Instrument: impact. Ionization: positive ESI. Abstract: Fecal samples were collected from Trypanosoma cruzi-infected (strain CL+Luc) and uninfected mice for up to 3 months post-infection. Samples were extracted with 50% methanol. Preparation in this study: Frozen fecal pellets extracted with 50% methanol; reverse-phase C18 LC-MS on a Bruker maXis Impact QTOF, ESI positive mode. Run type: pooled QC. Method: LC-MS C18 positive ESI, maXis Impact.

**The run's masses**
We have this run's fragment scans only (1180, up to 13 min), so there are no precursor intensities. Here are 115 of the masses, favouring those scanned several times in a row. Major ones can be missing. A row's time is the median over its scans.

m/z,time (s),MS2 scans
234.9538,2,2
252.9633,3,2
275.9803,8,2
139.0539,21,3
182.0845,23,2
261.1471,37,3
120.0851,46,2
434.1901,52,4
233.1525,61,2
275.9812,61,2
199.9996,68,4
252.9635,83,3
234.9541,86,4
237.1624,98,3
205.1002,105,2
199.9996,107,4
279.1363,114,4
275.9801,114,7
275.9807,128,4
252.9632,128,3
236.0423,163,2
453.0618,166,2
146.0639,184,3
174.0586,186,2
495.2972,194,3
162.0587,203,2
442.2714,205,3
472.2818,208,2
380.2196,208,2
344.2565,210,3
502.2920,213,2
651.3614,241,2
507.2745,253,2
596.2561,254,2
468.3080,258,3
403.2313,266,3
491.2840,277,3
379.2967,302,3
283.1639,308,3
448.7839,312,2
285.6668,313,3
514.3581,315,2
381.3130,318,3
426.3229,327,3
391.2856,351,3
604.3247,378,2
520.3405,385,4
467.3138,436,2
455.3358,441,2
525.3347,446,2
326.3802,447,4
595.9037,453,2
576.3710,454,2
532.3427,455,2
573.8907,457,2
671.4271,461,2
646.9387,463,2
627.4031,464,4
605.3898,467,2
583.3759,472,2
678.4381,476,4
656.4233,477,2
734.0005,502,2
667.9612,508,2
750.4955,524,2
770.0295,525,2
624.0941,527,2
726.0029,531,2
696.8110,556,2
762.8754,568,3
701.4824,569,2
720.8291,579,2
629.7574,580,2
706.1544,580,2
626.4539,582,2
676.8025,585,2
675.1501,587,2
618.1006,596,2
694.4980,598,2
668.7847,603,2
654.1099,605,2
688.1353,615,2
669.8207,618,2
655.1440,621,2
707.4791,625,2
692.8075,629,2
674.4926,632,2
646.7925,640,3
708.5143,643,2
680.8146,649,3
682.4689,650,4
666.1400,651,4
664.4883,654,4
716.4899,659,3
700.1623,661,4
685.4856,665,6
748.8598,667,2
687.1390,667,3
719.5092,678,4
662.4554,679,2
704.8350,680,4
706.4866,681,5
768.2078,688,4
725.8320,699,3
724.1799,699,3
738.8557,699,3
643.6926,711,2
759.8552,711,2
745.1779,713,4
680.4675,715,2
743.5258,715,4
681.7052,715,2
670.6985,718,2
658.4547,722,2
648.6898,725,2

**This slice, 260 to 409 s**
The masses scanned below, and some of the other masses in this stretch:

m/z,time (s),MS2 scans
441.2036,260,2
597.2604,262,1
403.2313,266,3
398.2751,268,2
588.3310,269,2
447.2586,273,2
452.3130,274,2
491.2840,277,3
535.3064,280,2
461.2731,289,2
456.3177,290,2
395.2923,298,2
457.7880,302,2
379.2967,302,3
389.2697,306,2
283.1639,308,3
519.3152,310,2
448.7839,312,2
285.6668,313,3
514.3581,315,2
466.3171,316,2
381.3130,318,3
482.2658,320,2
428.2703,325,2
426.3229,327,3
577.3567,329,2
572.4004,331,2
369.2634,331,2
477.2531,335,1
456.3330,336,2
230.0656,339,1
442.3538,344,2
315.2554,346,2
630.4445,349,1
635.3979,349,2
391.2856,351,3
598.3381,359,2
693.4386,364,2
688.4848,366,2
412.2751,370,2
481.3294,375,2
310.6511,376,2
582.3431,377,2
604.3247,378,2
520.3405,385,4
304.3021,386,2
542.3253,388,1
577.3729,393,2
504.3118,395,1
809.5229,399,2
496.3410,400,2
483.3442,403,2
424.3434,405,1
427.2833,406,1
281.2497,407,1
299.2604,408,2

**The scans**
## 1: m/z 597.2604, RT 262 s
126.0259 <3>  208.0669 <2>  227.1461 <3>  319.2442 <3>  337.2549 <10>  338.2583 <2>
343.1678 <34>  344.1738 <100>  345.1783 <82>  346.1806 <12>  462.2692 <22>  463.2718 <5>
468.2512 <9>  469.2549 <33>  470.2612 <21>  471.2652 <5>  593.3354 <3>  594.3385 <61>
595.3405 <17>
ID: Tentative composition C27H46KN2O8S+. (p = 0.58).
Chance of each structure for C27H46N2O8S [M+K]+: CC(CCC(=O)NCCS(=O)(=O)O)C1CCC2C3C(O)CC4CC(OC(N)=O)CCC4(C)C3CC(O)C12C (in silico), p=17%; other, p=83%
Peaks: 470.2612 C24H40NO6S+; 345.1783 C18H30KN2S+

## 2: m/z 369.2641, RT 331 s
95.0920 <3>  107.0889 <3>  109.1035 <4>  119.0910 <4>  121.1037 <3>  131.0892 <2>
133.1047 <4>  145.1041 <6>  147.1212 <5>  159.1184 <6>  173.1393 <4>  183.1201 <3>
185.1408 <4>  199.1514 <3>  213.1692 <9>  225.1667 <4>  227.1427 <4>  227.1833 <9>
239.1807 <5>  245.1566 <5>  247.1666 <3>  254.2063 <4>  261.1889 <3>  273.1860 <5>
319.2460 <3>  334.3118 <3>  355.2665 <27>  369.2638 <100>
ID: Tentative composition C21H37O5+. This ion alone may not settle the call.

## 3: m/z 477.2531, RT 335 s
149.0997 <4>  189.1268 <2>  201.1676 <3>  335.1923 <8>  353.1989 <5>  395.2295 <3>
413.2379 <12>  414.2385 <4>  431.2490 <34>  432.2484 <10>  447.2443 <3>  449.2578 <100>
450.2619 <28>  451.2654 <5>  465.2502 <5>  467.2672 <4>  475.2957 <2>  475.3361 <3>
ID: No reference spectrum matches. No confident formula. Losses from the precursor: CH2O2 to 431.2490, CH2O2 + H2O to 413.2379.

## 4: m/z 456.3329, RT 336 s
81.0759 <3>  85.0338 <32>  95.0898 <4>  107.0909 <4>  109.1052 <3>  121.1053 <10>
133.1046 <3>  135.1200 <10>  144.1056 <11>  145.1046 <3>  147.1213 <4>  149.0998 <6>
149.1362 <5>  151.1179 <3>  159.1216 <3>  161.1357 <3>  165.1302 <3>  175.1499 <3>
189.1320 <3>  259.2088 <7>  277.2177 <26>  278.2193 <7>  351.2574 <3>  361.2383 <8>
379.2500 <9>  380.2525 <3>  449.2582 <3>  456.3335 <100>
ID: Tentative composition C25H46NO6+.

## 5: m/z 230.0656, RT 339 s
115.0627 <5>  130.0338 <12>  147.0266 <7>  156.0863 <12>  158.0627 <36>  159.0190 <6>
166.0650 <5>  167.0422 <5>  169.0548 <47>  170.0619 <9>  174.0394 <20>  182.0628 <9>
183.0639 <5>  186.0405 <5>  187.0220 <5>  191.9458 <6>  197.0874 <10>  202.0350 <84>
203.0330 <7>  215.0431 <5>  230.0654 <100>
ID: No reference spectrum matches. No confident formula. Losses from the precursor: C2H4 to 202.0350, CH4S to 182.0628.

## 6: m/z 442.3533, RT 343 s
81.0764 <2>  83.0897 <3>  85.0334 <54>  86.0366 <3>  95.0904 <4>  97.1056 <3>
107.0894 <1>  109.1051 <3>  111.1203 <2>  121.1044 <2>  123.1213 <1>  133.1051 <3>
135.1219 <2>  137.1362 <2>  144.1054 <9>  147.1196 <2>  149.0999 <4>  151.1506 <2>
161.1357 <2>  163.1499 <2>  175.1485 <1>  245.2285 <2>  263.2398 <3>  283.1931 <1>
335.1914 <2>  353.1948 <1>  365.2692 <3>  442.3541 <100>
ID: Tentative composition C25H48NO5+.

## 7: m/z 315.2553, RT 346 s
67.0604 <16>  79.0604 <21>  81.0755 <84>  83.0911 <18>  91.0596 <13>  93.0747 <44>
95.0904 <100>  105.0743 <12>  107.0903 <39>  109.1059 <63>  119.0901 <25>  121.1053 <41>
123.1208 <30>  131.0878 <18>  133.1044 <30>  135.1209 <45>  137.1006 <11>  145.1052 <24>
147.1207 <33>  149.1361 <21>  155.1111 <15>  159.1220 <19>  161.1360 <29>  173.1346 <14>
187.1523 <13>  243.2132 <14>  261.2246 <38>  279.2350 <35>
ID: Ion C18H35O4+, likely [M+H]+ of C18H34O4; structure open. Some main peaks are unassigned, so the spectrum may be mixed.

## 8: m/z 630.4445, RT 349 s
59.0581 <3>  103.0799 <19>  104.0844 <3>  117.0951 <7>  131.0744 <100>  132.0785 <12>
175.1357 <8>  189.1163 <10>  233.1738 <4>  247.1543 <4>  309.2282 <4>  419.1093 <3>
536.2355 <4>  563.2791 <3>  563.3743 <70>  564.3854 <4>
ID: Ion formula C30H64NO12+; adduct and structure open. This scan alone may not settle the call. (p = 0.96).
Peaks: 189.1163 C12H15NO+•

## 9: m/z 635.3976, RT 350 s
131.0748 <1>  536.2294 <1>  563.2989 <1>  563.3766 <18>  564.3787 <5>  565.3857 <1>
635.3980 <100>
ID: Tentative composition C30H60NaO12+. This ion alone may not settle the call.

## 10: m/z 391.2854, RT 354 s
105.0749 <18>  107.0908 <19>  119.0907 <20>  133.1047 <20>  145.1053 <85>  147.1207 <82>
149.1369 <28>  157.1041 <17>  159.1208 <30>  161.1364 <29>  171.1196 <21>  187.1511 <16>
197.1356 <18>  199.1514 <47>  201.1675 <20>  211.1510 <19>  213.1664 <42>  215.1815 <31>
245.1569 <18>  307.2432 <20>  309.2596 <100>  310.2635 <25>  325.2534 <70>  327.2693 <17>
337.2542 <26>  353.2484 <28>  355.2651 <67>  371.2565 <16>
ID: Ion formula C24H39O4+; adduct and structure open. This scan alone may not settle the call. Some main peaks are unassigned, so the spectrum may be mixed.

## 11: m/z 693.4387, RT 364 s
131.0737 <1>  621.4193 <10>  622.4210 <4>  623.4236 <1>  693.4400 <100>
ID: Tentative composition C33H66NaO13+.

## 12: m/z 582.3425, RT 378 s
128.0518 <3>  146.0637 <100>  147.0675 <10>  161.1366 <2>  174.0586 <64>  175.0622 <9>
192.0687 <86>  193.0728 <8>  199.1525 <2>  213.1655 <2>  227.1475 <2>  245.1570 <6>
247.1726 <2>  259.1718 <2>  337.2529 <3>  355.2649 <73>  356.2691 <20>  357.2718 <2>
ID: Tentative composition C34H48NO7+. This scan alone may not settle the call. Some main peaks are unassigned, so the spectrum may be mixed.

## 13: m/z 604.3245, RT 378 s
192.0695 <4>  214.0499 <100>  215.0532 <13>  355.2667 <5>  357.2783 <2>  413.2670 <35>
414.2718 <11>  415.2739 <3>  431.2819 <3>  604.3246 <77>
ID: Tentative composition C34H47NNaO7+. This ion alone may not settle the call.

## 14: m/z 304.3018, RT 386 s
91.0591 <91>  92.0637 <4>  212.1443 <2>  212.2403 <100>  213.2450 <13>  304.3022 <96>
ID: Tentative composition C21H38N+. This scan alone may not settle the call. Some main peaks are unassigned, so the spectrum may be mixed.

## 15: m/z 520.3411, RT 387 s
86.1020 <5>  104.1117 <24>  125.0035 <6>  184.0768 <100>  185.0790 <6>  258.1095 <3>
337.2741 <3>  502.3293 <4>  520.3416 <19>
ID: Ion C26H51NO7P+, likely [M+H]+ of C26H50NO7P; structure open. (p = 0.98).
Peaks: 520.3416 C26H51NO7P+ (precursor); 184.0768 C12H10NO+

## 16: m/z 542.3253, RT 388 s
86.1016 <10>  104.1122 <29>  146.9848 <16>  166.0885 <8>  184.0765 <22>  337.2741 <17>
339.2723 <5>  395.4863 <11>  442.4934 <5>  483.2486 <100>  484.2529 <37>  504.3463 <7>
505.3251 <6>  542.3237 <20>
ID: Tentative composition C26H50NNaO7P+. This scan alone may not settle the call.

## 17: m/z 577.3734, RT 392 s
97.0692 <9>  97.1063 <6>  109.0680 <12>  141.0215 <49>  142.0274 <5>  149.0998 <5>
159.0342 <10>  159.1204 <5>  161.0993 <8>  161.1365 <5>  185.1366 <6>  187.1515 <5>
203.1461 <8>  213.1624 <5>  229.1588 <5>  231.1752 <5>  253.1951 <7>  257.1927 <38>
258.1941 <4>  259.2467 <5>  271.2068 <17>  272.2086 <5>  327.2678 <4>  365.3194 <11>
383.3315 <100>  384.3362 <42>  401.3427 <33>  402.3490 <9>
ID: Ion C33H53O8+, likely [M+H]+ of C33H52O8; structure open.

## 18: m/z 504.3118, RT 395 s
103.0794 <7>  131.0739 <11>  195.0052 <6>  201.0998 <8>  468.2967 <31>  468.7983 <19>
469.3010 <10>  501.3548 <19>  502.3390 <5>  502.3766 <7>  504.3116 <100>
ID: Tentative composition C25H47NO7P+. Possibly formed in the source.

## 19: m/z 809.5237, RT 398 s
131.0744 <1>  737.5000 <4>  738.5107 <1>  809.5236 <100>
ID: Tentative composition C39H78NaO15+. This ion alone may not settle the call.

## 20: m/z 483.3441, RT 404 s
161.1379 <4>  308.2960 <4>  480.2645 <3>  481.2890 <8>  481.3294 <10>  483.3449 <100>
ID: Tentative composition C26H47N2O6+.

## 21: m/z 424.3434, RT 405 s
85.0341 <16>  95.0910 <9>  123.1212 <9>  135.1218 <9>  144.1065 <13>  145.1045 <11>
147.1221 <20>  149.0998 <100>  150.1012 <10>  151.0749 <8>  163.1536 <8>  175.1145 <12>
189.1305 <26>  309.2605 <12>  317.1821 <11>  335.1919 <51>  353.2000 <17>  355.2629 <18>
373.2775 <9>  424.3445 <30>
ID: Tentative composition C25H46NO4+. This scan alone may not settle the call. Some main peaks are unassigned, so the spectrum may be mixed.

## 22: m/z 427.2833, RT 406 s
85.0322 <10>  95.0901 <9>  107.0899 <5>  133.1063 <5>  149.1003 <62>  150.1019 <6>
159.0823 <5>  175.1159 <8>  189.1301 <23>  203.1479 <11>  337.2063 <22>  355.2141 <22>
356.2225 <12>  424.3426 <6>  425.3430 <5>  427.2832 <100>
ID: Tentative composition C25H40NaO4+. This ion alone may not settle the call. Some main peaks are unassigned, so the spectrum may be mixed.

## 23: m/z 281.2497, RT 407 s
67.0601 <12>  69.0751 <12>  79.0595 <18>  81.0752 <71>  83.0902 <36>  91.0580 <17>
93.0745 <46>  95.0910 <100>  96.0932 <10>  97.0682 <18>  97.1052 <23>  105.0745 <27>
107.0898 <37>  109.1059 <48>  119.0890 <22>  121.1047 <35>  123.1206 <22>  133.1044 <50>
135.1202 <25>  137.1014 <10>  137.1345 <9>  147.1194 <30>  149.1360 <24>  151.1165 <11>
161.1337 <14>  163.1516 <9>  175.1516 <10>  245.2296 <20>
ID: Ion formula C18H33O2+; adduct and structure open. Some main peaks are unassigned, so the spectrum may be mixed.

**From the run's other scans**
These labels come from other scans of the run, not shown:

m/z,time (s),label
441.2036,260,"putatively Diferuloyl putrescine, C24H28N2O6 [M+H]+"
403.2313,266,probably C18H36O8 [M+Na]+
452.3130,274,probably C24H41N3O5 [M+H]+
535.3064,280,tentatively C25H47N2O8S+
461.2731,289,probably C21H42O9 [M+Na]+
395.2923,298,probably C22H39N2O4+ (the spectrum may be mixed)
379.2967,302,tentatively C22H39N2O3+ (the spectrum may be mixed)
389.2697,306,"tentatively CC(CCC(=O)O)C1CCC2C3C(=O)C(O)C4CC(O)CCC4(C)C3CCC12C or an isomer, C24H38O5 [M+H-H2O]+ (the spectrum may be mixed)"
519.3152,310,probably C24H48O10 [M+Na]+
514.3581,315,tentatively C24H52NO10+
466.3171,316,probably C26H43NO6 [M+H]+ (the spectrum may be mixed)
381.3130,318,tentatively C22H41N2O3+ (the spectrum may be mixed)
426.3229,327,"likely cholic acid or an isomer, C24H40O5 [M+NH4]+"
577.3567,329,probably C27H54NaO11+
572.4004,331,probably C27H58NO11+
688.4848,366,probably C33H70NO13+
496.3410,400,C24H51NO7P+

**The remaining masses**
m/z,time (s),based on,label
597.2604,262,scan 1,tentatively C27H46KN2O8S+
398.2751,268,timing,probably [M+NH4]+ of the molecule that gives 403.2313 (C18H36O8)
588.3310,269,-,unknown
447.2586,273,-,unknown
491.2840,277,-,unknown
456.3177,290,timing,probably [M+NH4]+ of the molecule that gives 461.2731 (C21H42O9)
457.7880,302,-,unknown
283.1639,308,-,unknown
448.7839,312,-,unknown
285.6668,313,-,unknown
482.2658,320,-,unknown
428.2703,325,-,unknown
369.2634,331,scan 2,tentatively C21H37O5+
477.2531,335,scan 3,unknown
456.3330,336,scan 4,tentatively C25H46NO6+
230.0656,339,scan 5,unknown
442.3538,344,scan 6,tentatively C25H48NO5+
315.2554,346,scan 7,probably C18H34O4 [M+H]+ (the spectrum may be mixed)
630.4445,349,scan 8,probably C30H64NO12+
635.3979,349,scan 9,tentatively C30H60NaO12+
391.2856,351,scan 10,probably C24H39O4+ (the spectrum may be mixed)
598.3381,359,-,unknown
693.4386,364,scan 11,tentatively C33H66NaO13+
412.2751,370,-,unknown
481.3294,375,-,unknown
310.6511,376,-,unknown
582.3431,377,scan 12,tentatively C34H48NO7+ (the spectrum may be mixed)
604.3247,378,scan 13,tentatively C34H47NNaO7+
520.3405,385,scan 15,probably C26H50NO7P [M+H]+
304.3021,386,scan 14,tentatively C21H38N+ (the spectrum may be mixed)
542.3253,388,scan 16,tentatively C26H50NNaO7P+
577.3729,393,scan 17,probably C33H52O8 [M+H]+
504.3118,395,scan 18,tentatively C25H47NO7P+
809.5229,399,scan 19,tentatively C39H78NaO15+
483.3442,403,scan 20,tentatively C26H47N2O6+
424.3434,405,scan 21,tentatively C25H46NO4+ (the spectrum may be mixed)
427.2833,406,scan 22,tentatively C25H40NaO4+ (the spectrum may be mixed)
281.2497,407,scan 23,probably C18H33O2+ (the spectrum may be mixed)
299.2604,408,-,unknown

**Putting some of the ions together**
- At 266 s, 2 masses probably come from one molecule, C18H36O8: 403.2313 [M+Na]+ and 398.2751 [M+NH4]+.
- At 289 s, 2 masses probably come from one molecule, C21H42O9: 461.2731 [M+Na]+ and 456.3177 [M+NH4]+.